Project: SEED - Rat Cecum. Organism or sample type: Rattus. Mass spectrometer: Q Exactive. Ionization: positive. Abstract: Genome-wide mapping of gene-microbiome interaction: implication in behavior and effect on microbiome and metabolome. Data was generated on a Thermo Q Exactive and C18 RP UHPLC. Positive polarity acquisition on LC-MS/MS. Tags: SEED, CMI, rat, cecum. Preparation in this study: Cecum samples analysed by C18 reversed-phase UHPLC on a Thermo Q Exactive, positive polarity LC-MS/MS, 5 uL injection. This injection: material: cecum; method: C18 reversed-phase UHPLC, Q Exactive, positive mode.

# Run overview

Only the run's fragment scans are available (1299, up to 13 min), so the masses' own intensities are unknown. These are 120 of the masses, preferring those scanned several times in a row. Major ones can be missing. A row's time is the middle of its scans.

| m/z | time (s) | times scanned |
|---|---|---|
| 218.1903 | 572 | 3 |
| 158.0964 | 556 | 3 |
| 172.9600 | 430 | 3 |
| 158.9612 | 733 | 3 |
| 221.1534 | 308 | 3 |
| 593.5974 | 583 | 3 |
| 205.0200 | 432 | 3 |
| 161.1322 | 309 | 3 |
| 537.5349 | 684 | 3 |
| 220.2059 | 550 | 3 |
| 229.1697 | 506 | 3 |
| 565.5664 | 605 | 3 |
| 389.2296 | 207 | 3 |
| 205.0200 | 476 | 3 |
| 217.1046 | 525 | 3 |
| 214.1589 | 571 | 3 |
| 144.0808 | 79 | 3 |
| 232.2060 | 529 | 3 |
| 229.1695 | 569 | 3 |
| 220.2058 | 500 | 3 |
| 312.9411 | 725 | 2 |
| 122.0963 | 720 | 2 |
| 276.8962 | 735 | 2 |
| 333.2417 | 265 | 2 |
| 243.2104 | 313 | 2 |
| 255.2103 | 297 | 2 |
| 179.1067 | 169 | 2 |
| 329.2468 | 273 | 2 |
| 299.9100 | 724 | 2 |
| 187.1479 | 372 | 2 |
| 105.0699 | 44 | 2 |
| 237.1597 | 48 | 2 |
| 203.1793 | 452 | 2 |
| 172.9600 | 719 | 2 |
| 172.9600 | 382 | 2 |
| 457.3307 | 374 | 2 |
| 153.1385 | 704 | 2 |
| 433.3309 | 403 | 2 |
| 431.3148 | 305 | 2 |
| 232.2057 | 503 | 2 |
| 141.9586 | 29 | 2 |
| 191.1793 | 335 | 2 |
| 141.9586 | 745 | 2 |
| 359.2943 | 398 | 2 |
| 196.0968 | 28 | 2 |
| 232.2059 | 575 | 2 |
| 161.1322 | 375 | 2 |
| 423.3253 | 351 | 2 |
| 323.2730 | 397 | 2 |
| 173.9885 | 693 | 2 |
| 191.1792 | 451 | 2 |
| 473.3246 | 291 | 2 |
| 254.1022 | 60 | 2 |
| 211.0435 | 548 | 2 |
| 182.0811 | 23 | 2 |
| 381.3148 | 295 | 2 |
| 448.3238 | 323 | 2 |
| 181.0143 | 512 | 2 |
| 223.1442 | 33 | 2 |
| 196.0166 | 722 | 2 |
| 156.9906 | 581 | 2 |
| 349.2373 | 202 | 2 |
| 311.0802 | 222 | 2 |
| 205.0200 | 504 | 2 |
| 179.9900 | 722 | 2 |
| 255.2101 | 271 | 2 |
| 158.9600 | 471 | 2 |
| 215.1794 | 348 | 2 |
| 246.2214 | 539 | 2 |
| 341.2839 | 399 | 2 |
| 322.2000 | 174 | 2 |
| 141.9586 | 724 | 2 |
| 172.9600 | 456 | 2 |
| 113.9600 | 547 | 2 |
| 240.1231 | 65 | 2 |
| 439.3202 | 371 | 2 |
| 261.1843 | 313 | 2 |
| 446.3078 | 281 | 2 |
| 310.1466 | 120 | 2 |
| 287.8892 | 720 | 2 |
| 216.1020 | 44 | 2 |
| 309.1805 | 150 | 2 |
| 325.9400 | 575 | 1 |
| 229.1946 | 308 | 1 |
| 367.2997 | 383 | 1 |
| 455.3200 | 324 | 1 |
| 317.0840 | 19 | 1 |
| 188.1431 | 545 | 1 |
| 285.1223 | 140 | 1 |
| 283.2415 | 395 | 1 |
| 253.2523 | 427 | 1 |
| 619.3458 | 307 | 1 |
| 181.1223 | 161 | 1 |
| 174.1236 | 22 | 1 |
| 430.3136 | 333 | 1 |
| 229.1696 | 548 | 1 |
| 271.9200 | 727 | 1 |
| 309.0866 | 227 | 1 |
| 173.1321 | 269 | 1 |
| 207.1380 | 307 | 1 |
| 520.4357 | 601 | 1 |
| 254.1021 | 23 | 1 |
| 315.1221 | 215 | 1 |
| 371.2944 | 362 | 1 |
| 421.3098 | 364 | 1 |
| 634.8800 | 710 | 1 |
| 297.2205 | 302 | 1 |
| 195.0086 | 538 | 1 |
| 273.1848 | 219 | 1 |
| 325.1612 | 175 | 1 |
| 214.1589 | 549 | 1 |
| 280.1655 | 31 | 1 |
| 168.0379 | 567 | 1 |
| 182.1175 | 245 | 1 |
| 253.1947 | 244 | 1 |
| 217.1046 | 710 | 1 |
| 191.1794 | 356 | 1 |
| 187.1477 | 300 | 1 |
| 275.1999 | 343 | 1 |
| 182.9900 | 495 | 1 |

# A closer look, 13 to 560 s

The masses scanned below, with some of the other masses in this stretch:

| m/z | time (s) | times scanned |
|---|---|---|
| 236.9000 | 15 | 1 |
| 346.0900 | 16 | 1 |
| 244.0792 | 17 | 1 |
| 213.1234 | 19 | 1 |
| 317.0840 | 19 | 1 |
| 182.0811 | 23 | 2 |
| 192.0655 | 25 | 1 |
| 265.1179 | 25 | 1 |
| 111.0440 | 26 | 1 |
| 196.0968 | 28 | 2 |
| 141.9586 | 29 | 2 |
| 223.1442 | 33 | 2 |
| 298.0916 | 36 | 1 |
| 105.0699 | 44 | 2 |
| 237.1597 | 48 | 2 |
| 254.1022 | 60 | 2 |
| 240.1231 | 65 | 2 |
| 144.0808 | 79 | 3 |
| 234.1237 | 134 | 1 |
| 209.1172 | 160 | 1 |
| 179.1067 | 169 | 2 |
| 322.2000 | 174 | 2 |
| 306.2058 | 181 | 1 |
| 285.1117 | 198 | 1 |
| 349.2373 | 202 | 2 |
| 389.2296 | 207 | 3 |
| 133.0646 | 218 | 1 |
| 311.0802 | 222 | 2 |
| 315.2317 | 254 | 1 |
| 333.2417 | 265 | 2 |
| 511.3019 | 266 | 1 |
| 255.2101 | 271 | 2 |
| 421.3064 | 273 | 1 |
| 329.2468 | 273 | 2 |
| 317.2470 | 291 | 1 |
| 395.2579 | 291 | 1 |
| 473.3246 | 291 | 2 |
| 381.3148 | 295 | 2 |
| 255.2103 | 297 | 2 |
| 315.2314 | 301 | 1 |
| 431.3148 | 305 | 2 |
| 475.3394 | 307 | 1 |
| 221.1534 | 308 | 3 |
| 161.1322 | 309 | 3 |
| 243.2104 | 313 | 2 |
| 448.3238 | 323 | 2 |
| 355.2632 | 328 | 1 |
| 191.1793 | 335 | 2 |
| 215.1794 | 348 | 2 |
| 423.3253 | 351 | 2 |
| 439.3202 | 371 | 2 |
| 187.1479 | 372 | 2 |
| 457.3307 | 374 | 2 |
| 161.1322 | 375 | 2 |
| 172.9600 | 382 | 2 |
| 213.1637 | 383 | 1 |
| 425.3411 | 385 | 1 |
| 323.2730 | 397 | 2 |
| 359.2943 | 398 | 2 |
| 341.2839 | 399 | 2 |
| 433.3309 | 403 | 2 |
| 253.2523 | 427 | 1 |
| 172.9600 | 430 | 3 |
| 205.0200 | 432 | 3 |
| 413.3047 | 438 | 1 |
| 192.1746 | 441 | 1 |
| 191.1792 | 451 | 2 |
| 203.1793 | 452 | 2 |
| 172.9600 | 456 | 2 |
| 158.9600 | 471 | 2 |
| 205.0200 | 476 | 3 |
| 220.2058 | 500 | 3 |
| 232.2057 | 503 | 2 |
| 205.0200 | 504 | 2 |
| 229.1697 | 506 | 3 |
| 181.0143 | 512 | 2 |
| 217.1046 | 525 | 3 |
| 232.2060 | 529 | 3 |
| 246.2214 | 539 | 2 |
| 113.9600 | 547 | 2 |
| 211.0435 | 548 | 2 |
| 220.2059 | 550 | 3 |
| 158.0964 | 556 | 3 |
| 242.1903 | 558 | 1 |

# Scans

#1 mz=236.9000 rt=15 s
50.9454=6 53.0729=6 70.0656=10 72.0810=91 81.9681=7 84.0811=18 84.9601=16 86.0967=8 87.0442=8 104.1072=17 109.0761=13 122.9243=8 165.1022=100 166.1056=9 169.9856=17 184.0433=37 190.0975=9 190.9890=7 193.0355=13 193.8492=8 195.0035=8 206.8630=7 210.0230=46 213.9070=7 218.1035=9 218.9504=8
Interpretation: Unknown.

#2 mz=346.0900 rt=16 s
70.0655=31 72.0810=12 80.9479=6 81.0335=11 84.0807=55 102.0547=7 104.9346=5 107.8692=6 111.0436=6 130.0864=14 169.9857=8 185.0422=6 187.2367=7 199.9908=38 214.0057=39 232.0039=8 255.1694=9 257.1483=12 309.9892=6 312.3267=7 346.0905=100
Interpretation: Fragments with one fitting formula: 130.0864 C6H12NO2+, 102.0547 C4H8NO2+, 84.0807 C5H10N+, 81.0335 C5H5O+, 72.0810 C4H10N+, 70.0655 C4H8N+. Commonly read as 84.0807 (lysine or pipecolate immonium), 70.0655 (proline immonium), though other structures fit.

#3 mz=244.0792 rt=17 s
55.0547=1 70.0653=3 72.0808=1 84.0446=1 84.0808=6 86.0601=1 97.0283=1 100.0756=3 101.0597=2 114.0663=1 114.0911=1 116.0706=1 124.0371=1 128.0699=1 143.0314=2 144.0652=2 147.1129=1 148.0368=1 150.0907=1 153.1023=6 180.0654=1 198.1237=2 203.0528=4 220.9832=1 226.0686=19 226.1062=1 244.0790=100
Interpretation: C8H15NNaO6+; most likely C8H15NO6 as [M+Na]+. No structure assigned. (p = 0.98). Likely class: Organooxygen compounds.
Peak formulas, by exact mass: 70.0653 C4H8N+; 84.0808 C5H10N+; 97.0283 C5H5O2+; 100.0756 C5H10NO+; 101.0597 C5H9O2+; 116.0706 C5H10NO2+; 124.0371 C4H7NNaO2+; 128.0699 C6H10NO2+; 143.0314 C4H8NaO4+; 144.0652 C6H10NO3+; 203.0528 C6H12NaO6+ (C2H3N lost); 226.0686 C8H13NNaO5+ (H2O lost); 244.0790 C8H15NNaO6+ precursor

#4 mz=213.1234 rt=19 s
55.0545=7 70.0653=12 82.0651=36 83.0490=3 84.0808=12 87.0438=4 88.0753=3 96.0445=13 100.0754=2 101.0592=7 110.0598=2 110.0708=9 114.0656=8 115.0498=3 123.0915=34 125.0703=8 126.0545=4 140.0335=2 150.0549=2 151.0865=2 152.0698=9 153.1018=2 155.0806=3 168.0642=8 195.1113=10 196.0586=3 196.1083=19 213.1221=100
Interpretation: Tentative composition C10H17N2O3+. (p = 0.78).
Peak formulas, by exact mass: 55.0545 C4H7+; 70.0653 C4H8N+; 82.0651 C5H8N+; 83.0490 C5H7O+; 84.0808 C5H10N+; 87.0438 C4H7O2+; 88.0753 C4H10NO+; 96.0445 C5H6NO+; 100.0754 C5H10NO+; 101.0592 C5H9O2+; 110.0598 C6H8NO+; 115.0498 C4H7N2O2+ (C6H10O lost); 123.0915 C7H11N2+ (C3H6O3 lost); 125.0703 C6H9N2O+ (C4H8O2 lost); 126.0545 C6H8NO2+ (C4H9NO lost); 140.0335 C6H6NO3+ (C4H11N lost); 150.0549 C8H8NO2+; 151.0865 C8H11N2O+ (C2H6O2 lost); 152.0698 C8H10NO2+ (C2H7NO lost); 153.1018 C8H13N2O+ (C2H4O2 lost); 155.0806 C7H11N2O2+ (C3H6O lost); 213.1221 C10H17N2O3+ precursor
Chance of each structure for C10H16N2O3 [M+H]+: Pro-Pro, O=C(O)C1CCCN1C(=O)C1CCCN1: 0.11; something else: 0.89

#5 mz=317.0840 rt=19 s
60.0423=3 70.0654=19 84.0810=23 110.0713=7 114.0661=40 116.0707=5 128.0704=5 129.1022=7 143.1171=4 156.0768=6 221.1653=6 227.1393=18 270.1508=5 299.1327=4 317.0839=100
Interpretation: Fragments with one fitting formula: 156.0768 C6H10N3O2+, 116.0707 C5H10NO2+, 114.0661 C4H8N3O+, 110.0713 C5H8N3+, 84.0810 C5H10N+, 70.0654 C4H8N+. Commonly read as 110.0713 (histidine immonium), 84.0810 (lysine or pipecolate immonium), 70.0654 (proline immonium), though other structures fit. Tentative formulas, best first: C9H13N6O7+ 0.26.

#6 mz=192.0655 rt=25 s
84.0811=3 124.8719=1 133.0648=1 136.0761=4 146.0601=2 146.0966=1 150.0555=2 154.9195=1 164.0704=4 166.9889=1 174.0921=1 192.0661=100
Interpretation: Ion formula C10H10NO3+; adduct and structure open. (p = 1.00).
Peak formulas, by exact mass: 133.0648 C9H9O+ (CHNO2 lost); 136.0761 C8H10NO+ (C2O2 lost); 146.0601 C9H8NO+ (CH2O2 lost); 150.0555 C8H8NO2+ (C2H2O lost); 164.0704 C9H10NO2+ (CO lost); 192.0661 C10H10NO3+ precursor
Chance of each structure: 5-hydroxyindole-3-acetic acid, O=C(O)Cc1c[nH]c2ccc(O)cc12 as [M+H]+: 0.15; N-Formyl-tyrosine, O=CNC(Cc1ccc(O)cc1)C(=O)O as [M+H-H2O]+: 0.04; something else: 0.81

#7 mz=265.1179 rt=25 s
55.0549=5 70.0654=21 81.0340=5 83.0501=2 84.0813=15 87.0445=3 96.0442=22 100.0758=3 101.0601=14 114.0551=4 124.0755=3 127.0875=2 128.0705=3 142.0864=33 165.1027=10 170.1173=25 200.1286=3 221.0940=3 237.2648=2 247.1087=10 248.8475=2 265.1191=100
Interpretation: Ion formula C13H17N2O4+; adduct and structure open. (p = 0.99).
Peak formulas, by exact mass: 55.0549 C4H7+; 70.0654 C4H8N+; 81.0340 C5H5O+; 83.0501 C5H7O+; 84.0813 C5H10N+; 87.0445 C4H7O2+; 96.0442 C5H6NO+; 100.0758 C5H10NO+; 101.0601 C5H9O2+; 114.0551 C5H8NO2+; 124.0755 C7H10NO+; 127.0875 C6H11N2O+; 128.0705 C6H10NO2+; 142.0864 C7H12NO2+; 165.1027 C9H13N2O+; 247.1087 C13H15N2O3+ (H2O lost); 265.1191 C13H17N2O4+ precursor

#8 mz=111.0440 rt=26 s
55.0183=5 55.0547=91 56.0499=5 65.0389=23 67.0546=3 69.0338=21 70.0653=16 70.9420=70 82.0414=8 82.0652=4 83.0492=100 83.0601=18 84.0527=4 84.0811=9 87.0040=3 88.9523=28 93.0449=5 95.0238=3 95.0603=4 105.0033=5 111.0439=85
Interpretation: Precursor loses CO to 83.0492, C2H2O to 69.0338, CH2O2 to 65.0389. Fragments with one fitting formula: 83.0492 C5H7O+, 69.0338 C4H5O+, 65.0389 C5H5+, 55.0547 C4H7+, 55.0183 C3H3O+.

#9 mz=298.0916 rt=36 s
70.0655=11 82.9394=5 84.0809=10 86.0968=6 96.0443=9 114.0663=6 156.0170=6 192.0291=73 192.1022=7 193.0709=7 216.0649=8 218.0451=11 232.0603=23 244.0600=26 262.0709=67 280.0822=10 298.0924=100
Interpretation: C13H16NO7+; most likely C13H15NO7 as [M+H]+. No structure assigned. (p = 0.86).
Peak formulas, by exact mass: 70.0655 C4H8N+; 84.0809 C5H10N+; 86.0968 C5H12N+; 96.0443 C5H6NO+; 192.0291 C9H6NO4+; 192.1022 C11H14NO2+; 193.0709 C7H13O6+; 216.0649 C12H10NO3+; 218.0451 C11H8NO4+; 232.0603 C12H10NO4+; 244.0600 C13H10NO4+ (3 H2O lost); 262.0709 C13H12NO5+ (2 H2O lost); 280.0822 C13H14NO6+ (H2O lost); 298.0924 C13H16NO7+ precursor

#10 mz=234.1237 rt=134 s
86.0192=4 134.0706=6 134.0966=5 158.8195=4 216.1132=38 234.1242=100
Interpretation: C12H16N3O2+; most likely C12H15N3O2 as [M+H]+. No structure assigned. (p = 0.88).
Peak formulas, by exact mass: 134.0706 C7H8N3+; 134.0966 C9H12N+; 216.1132 C12H14N3O+ (H2O lost); 234.1242 C12H16N3O2+ precursor

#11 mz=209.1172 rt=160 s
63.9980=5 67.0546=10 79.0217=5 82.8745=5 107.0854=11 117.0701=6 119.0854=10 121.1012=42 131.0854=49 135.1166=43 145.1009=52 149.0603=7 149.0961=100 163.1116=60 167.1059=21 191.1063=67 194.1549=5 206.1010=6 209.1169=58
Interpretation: C12H17O3+; most likely C12H16O3 as [M+H]+. No structure assigned. (p = 0.93).
Peak formulas, by exact mass: 67.0546 C5H7+; 107.0854 C8H11+; 117.0701 C9H9+ (C3H8O3 lost); 119.0854 C9H11+ (C3H6O3 lost); 121.1012 C9H13+ (C3H4O3 lost); 131.0854 C10H11+ (C2H6O3 lost); 135.1166 C10H15+ (C2H2O3 lost); 145.1009 C11H13+ (CH2O2 + H2O lost); 149.0603 C9H9O2+ (C3H8O lost); 149.0961 C10H13O+ (C2H4O2 lost); 163.1116 C11H15O+ (CH2O2 lost); 167.1059 C10H15O2+ (C2H2O lost); 191.1063 C12H15O2+ (H2O lost); 209.1169 C12H17O3+ precursor

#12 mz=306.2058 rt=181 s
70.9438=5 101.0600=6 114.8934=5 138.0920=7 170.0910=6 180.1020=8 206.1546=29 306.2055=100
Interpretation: Ion formula C18H28NO3+; adduct and structure open. (p = 0.93).
Peak formulas, by exact mass: 101.0600 C5H9O2+; 138.0920 C8H12NO+; 180.1020 C10H14NO2+; 206.1546 C13H20NO+; 306.2055 C18H28NO3+ precursor

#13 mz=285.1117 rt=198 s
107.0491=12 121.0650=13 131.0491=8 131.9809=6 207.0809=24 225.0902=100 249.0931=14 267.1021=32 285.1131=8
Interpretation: C17H17O4+; most likely C17H16O4 as [M+H]+. No structure assigned. (p = 0.92).
Peak formulas, by exact mass: 107.0491 C7H7O+; 121.0650 C8H9O+; 131.0491 C9H7O+; 207.0809 C15H11O+ (C2H6O3 lost); 225.0902 C15H13O2+ (C2H4O2 lost); 267.1021 C17H15O3+ (H2O lost); 285.1131 C17H17O4+ precursor

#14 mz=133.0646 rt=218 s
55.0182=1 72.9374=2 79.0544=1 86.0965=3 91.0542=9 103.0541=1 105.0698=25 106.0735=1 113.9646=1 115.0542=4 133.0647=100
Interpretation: [M+H]+, C9H8O, O=CC=Cc1ccccc1, cinnamaldehyde [level 2]. Belongs to Phenylpropanoids and polyketides > Cinnamaldehydes.
Peak formulas, by exact mass: 55.0182 C3H3O+ (C6H6 lost); 79.0544 C6H7+ from *c1ccccc1; 91.0542 C7H7+ benzyl/tropylium; 103.0541 C8H7+ (CH2O lost); 105.0698 C8H9+ (CO lost); 115.0542 C9H7+ (H2O lost); 133.0647 C9H9O+ precursor

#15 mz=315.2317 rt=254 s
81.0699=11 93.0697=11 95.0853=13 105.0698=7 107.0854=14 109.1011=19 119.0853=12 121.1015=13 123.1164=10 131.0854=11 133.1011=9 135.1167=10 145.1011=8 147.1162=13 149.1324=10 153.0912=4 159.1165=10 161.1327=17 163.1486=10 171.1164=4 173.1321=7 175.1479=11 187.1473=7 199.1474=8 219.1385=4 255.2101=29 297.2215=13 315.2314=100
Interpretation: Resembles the [M+H-H2O]+ spectrum of Androsterone (CC12CCC3C(CCC4CC(O)CCC43C)C1CCC2=O, m/z 273.2213); the precursor differs by +C2H2O. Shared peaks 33, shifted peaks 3. Ion formula C21H31O2+. Likely change: an acetyl group added. The formula is firmer than the structure.
Peak formulas, by exact mass: 81.0699 C6H9+; 93.0697 C7H9+; 95.0853 C7H11+; 105.0698 C8H9+; 107.0854 C8H11+; 109.1011 C8H13+; 119.0853 C9H11+; 121.1015 C9H13+; 123.1164 C9H15+; 131.0854 C10H11+; 133.1011 C10H13+; 135.1167 C10H15+; 145.1011 C11H13+; 147.1162 C11H15+; 149.1324 C11H17+; 159.1165 C12H15+; 161.1327 C12H17+; 163.1486 C12H19+; 171.1164 C13H15+; 173.1321 C13H17+; 175.1479 C13H19+; 187.1473 C14H19+; 199.1474 C15H19+; 219.1385 C14H19O2+ (C7H12 lost); 255.2101 C19H27+ (C2H4O2 lost); 297.2215 C21H29O+ (H2O lost); 315.2314 C21H31O2+ precursor

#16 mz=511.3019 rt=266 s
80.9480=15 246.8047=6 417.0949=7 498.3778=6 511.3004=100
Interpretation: Tentative composition C29H44NaO6+. Another ion of the same compound would help confirm this.

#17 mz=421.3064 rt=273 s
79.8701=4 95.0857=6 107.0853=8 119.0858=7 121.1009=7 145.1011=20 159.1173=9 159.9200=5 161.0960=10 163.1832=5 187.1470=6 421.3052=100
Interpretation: Ion formula C27H42NaO2+; adduct and structure open. Another ion of the same compound would help confirm this. (p = 0.96).
Peak formulas, by exact mass: 95.0857 C7H11+; 107.0853 C8H11+; 119.0858 C9H11+; 121.1009 C9H13+; 145.1011 C11H13+; 159.1173 C12H15+; 161.0960 C11H13O+; 421.3052 C27H42NaO2+ precursor

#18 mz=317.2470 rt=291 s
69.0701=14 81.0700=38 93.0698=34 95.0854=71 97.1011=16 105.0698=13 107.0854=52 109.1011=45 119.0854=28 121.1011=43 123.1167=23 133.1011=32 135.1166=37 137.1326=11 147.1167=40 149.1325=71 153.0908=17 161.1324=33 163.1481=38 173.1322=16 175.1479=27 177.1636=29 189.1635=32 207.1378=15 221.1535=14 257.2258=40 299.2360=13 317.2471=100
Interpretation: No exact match. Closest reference: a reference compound, CC(CC(=O)O)C1CCC2C3CC(O)C4CC(O)CCC4(C)C3CCC12C ([M+H-2H2O]+ 343.2632), shifted by -26.0157 (-C2H2). 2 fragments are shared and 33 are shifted. That gives C21H33O2+. The link is tentative.
Peak formulas, by exact mass: 69.0701 C5H9+; 81.0700 C6H9+; 93.0698 C7H9+; 95.0854 C7H11+; 105.0698 C8H9+; 107.0854 C8H11+; 109.1011 C8H13+; 119.0854 C9H11+; 121.1011 C9H13+; 123.1167 C9H15+; 133.1011 C10H13+; 135.1166 C10H15+; 137.1326 C10H17+; 147.1167 C11H15+; 149.1325 C11H17+; 153.0908 C9H13O2+; 161.1324 C12H17+; 163.1481 C12H19+; 173.1322 C13H17+; 175.1479 C13H19+; 189.1635 C14H21+; 207.1378 C13H19O2+; 221.1535 C14H21O2+ (C7H12 lost); 257.2258 C19H29+ (C2H4O2 lost); 299.2360 C21H31O+ (H2O lost); 317.2471 C21H33O2+ precursor

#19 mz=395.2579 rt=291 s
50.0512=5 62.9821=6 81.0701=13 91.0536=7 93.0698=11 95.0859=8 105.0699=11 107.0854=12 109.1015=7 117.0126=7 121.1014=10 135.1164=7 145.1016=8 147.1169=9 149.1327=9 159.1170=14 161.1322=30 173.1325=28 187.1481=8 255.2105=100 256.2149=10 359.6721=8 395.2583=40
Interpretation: Ion formula C26H35O3+; adduct and structure open. Another ion of the same compound would help confirm this. (p = 0.92).
Peak formulas, by exact mass: 81.0701 C6H9+; 91.0536 C7H7+; 93.0698 C7H9+; 95.0859 C7H11+; 105.0699 C8H9+; 107.0854 C8H11+; 109.1015 C8H13+; 121.1014 C9H13+; 135.1164 C10H15+; 145.1016 C11H13+; 147.1169 C11H15+; 149.1327 C11H17+; 159.1170 C12H15+; 161.1322 C12H17+; 173.1325 C13H17+; 187.1481 C14H19+; 255.2105 C19H27+; 395.2583 C26H35O3+ precursor

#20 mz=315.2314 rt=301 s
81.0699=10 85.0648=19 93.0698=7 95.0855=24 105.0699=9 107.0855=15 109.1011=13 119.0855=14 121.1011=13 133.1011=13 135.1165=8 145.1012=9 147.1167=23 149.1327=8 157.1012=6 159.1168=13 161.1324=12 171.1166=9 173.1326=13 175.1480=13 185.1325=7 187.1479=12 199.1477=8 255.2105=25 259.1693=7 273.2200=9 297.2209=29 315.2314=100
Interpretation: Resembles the [M+H-H2O]+ spectrum of pregnenolone (CC(=O)C1CCC2C3CC=C4CC(O)CCC4(C)C3CCC12C, m/z 299.2369); the precursor differs by +O. 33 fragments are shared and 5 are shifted. That gives C21H31O2+. Probably an extra oxygen (hydroxylated or oxidized form); the site is not known. Treat the relationship as a lead only.
Peak formulas, by exact mass: 81.0699 C6H9+; 85.0648 C5H9O+; 93.0698 C7H9+; 95.0855 C7H11+; 105.0699 C8H9+; 107.0855 C8H11+; 109.1011 C8H13+; 119.0855 C9H11+; 121.1011 C9H13+; 133.1011 C10H13+; 135.1165 C10H15+; 145.1012 C11H13+; 147.1167 C11H15+; 149.1327 C11H17+; 157.1012 C12H13+; 159.1168 C12H15+; 161.1324 C12H17+; 171.1166 C13H15+; 173.1326 C13H17+; 175.1480 C13H19+; 185.1325 C14H17+; 187.1479 C14H19+; 199.1477 C15H19+; 255.2105 C19H27+ (C2H4O2 lost); 273.2200 C19H29O+ (C2H2O lost); 297.2209 C21H29O+ (H2O lost); 315.2314 C21H31O2+ precursor

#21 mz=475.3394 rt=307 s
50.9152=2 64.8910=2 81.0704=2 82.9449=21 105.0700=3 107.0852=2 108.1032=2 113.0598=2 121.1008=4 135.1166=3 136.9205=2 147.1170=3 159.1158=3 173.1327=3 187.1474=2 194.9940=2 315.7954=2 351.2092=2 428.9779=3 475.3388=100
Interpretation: Fragments with one fitting formula: 173.1327 C13H17+, 147.1170 C11H15+, 135.1166 C10H15+, 121.1008 C9H13+, 113.0598 C6H9O2+, 107.0852 C8H11+, 105.0700 C8H9+, 81.0704 C6H9+.

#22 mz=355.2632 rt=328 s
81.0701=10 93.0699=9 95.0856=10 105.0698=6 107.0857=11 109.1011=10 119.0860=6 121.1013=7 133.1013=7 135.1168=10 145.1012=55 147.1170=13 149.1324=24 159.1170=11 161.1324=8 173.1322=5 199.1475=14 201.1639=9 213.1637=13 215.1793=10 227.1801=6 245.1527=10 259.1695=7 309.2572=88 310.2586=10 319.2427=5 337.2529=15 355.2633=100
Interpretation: 12-Ketolithocholic acid, C24H38O4, [M+H-2H2O]+, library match (level 2). SMILES CC(CCC(=O)O)C1CCC2C3CCC4CC(O)CCC4(C)C3CC(=O)C12C Alternative with the same formula: CC(C=CC(=O)O)C1CCC2C3CCC4CC(O)CCC4(C)C3CC(O)C12C. Belongs to Steroids and steroid derivatives.
Peak formulas, by exact mass: 95.0856 C7H11+; 105.0698 C8H9+; 107.0857 C8H11+; 109.1011 C8H13+; 119.0860 C9H11+; 121.1013 C9H13+; 133.1013 C10H13+; 135.1168 C10H15+; 145.1012 C11H13+; 147.1170 C11H15+; 149.1324 C11H17+; 159.1170 C12H15+; 161.1324 C12H17+; 173.1322 C13H17+; 199.1475 C15H19+; 201.1639 C15H21+; 213.1637 C16H21+; 215.1793 C16H23+; 227.1801 C17H23+; 245.1527 C16H21O2+; 259.1695 C17H23O2+ (C7H12 lost); 309.2572 C23H33+ (CH2O2 lost); 319.2427 C24H31+ (2 H2O lost); 337.2529 C24H33O+ (H2O lost); 355.2633 C24H35O2+ precursor

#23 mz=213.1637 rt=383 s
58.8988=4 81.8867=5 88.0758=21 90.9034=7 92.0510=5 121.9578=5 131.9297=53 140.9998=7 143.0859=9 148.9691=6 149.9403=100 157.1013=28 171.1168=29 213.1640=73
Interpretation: Ion formula C16H21+; adduct and structure open. Another ion of the same compound would help confirm this. Much of the strong signal is not assigned to this ion.

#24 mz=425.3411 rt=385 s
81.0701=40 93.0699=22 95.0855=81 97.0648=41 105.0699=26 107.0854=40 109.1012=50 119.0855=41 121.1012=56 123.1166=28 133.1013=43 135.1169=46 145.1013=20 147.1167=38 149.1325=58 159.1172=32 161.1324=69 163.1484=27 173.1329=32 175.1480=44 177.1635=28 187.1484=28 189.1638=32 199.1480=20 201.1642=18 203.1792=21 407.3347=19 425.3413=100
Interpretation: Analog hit: 24-oxocholesterol (LMST01010133) | CC(C)C(=O)CCC(C)C1CCC2C3CC=C4CC(O)CCC4(C)C3CCC12C | [M+H-H2O]+ | delta +42.0106 | +C2H2O. 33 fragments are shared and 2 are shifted. Ion formula C29H45O2+. The formula is firmer than the structure.
Peak formulas, by exact mass: 81.0701 C6H9+; 93.0699 C7H9+; 95.0855 C7H11+; 105.0699 C8H9+; 107.0854 C8H11+; 109.1012 C8H13+; 119.0855 C9H11+; 121.1012 C9H13+; 123.1166 C9H15+; 133.1013 C10H13+; 135.1169 C10H15+; 145.1013 C11H13+; 147.1167 C11H15+; 149.1325 C11H17+; 159.1172 C12H15+; 161.1324 C12H17+; 163.1484 C12H19+; 173.1329 C13H17+; 175.1480 C13H19+; 177.1635 C13H21+; 187.1484 C14H19+; 189.1638 C14H21+; 199.1480 C15H19+; 201.1642 C15H21+; 203.1792 C15H23+; 425.3413 C29H45O2+ precursor

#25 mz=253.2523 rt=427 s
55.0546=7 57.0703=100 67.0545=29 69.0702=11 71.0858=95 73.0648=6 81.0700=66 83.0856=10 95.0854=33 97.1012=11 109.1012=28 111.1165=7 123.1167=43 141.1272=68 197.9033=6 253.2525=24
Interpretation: Ion formula C17H33O+; adduct and structure open. (p = 1.00). Likely class: Fatty Acyls.
Peak formulas, by exact mass: 55.0546 C4H7+; 57.0703 C4H9+; 67.0545 C5H7+; 69.0702 C5H9+; 71.0858 C5H11+; 73.0648 C4H9O+; 81.0700 C6H9+; 83.0856 C6H11+; 95.0854 C7H11+; 97.1012 C7H13+; 109.1012 C8H13+; 111.1165 C8H15+; 123.1167 C9H15+; 141.1272 C9H17O+; 253.2525 C17H33O+ precursor

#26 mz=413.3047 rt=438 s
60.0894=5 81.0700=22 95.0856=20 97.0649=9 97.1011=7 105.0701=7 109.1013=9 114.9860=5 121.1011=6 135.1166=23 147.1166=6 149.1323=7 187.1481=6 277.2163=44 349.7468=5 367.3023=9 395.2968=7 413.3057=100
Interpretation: Ion formula C27H41O3+; adduct and structure open. (p = 0.99).
Peak formulas, by exact mass: 81.0700 C6H9+; 95.0856 C7H11+; 97.0649 C6H9O+; 97.1011 C7H13+; 105.0701 C8H9+; 109.1013 C8H13+; 121.1011 C9H13+; 135.1166 C10H15+; 147.1166 C11H15+; 149.1323 C11H17+; 187.1481 C14H19+; 277.2163 C18H29O2+; 413.3057 C27H41O3+ precursor

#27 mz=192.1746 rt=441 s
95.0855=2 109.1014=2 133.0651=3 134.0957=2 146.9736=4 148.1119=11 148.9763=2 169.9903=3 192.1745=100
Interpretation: Ion formula C13H22N+; adduct and structure open. (p = 0.92).
Peak formulas, by exact mass: 95.0855 C7H11+ (C6H11N lost); 109.1014 C8H13+ (C5H9N lost); 134.0957 C9H12N+ (C4H10 lost); 148.1119 C10H14N+ (C3H8 lost); 192.1745 C13H22N+ precursor

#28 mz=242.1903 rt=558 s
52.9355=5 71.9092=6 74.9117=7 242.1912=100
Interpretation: Tentative composition C17H24N+.

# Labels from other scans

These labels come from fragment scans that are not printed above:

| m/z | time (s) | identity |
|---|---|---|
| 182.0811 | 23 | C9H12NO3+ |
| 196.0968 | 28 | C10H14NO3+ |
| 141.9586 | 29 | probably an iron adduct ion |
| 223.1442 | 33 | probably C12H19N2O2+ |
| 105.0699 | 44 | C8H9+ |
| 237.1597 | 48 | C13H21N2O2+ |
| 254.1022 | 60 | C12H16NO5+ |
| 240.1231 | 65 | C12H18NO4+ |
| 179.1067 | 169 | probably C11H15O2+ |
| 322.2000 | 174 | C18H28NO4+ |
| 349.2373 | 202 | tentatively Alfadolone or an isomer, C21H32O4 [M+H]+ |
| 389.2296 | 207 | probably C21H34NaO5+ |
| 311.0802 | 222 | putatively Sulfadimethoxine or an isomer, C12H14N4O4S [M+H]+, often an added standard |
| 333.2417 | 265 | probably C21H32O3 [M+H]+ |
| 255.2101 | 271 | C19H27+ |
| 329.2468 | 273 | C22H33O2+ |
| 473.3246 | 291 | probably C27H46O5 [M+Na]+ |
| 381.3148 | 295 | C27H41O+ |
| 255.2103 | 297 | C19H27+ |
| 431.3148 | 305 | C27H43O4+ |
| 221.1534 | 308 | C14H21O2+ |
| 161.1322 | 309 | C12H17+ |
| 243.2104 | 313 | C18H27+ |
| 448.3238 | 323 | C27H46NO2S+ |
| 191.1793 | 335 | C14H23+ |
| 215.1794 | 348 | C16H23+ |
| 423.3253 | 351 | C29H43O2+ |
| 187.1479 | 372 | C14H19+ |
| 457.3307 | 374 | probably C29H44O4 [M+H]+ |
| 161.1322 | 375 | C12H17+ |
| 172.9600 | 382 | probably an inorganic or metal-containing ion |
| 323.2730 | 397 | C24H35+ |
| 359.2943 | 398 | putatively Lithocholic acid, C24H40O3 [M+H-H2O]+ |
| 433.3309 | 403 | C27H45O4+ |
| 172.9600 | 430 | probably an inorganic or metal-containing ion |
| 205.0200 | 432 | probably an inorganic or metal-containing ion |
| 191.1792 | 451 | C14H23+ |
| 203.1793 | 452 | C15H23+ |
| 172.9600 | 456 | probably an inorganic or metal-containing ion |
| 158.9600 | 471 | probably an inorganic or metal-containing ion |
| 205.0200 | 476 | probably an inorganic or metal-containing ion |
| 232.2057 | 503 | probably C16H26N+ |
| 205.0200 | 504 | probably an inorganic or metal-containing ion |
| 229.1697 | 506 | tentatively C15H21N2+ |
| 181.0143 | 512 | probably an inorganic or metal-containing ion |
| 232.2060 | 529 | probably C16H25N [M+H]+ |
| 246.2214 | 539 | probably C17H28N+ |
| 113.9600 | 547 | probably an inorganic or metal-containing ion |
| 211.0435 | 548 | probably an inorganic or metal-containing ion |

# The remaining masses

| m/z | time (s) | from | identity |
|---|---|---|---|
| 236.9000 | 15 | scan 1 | unlabelled |
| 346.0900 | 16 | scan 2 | unlabelled |
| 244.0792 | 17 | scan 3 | probably C8H15NO6 [M+Na]+ |
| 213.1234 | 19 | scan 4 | tentatively C10H17N2O3+ |
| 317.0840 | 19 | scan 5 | unlabelled |
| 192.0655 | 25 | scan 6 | C10H10NO3+ |
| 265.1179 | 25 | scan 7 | C13H17N2O4+ |
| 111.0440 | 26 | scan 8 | unlabelled |
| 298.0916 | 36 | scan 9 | probably C13H15NO7 [M+H]+ |
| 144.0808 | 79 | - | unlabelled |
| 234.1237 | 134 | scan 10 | probably C12H15N3O2 [M+H]+ |
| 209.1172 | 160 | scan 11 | probably C12H16O3 [M+H]+ |
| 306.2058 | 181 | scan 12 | C18H28NO3+ |
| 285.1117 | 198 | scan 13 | probably C17H16O4 [M+H]+ |
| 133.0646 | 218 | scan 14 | putatively cinnamaldehyde, C9H8O [M+H]+ |
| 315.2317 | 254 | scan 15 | C21H31O2+ |
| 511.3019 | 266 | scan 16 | tentatively C29H44NaO6+ |
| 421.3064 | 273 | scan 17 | probably C27H42NaO2+ |
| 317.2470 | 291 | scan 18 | C21H33O2+ |
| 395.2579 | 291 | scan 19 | probably C26H35O3+ |
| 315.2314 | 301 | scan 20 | C21H31O2+ |
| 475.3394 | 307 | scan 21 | unlabelled |
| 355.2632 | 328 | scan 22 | putatively 12-Ketolithocholic acid or an isomer, C24H38O4 [M+H-2H2O]+ |
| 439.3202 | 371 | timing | probably [M+H-H2O]+ of the molecule that gives 457.3307 (C29H44O4) |
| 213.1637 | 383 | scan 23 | probably C16H21+ (the spectrum may be mixed) |
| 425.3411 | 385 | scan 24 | C29H45O2+ |
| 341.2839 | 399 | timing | probably [M+H-2H2O]+ of the molecule that gives 359.2943 (putatively Lithocholic acid) |
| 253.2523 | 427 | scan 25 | C17H33O+ |
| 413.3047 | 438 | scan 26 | C27H41O3+ |
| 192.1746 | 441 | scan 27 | C13H22N+ |
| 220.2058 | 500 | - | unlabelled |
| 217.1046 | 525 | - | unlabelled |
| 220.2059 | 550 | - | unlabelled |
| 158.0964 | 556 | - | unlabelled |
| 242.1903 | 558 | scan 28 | tentatively C17H24N+ |

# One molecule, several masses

- At 374 s, 2 masses probably come from one molecule, C29H44O4: 457.3307 [M+H]+ and 439.3202 [M+H-H2O]+.
- At 398 s, 2 masses probably come from one molecule, putatively Lithocholic acid (C24H40O3): 359.2943 [M+H-H2O]+ and 341.2839 [M+H-2H2O]+.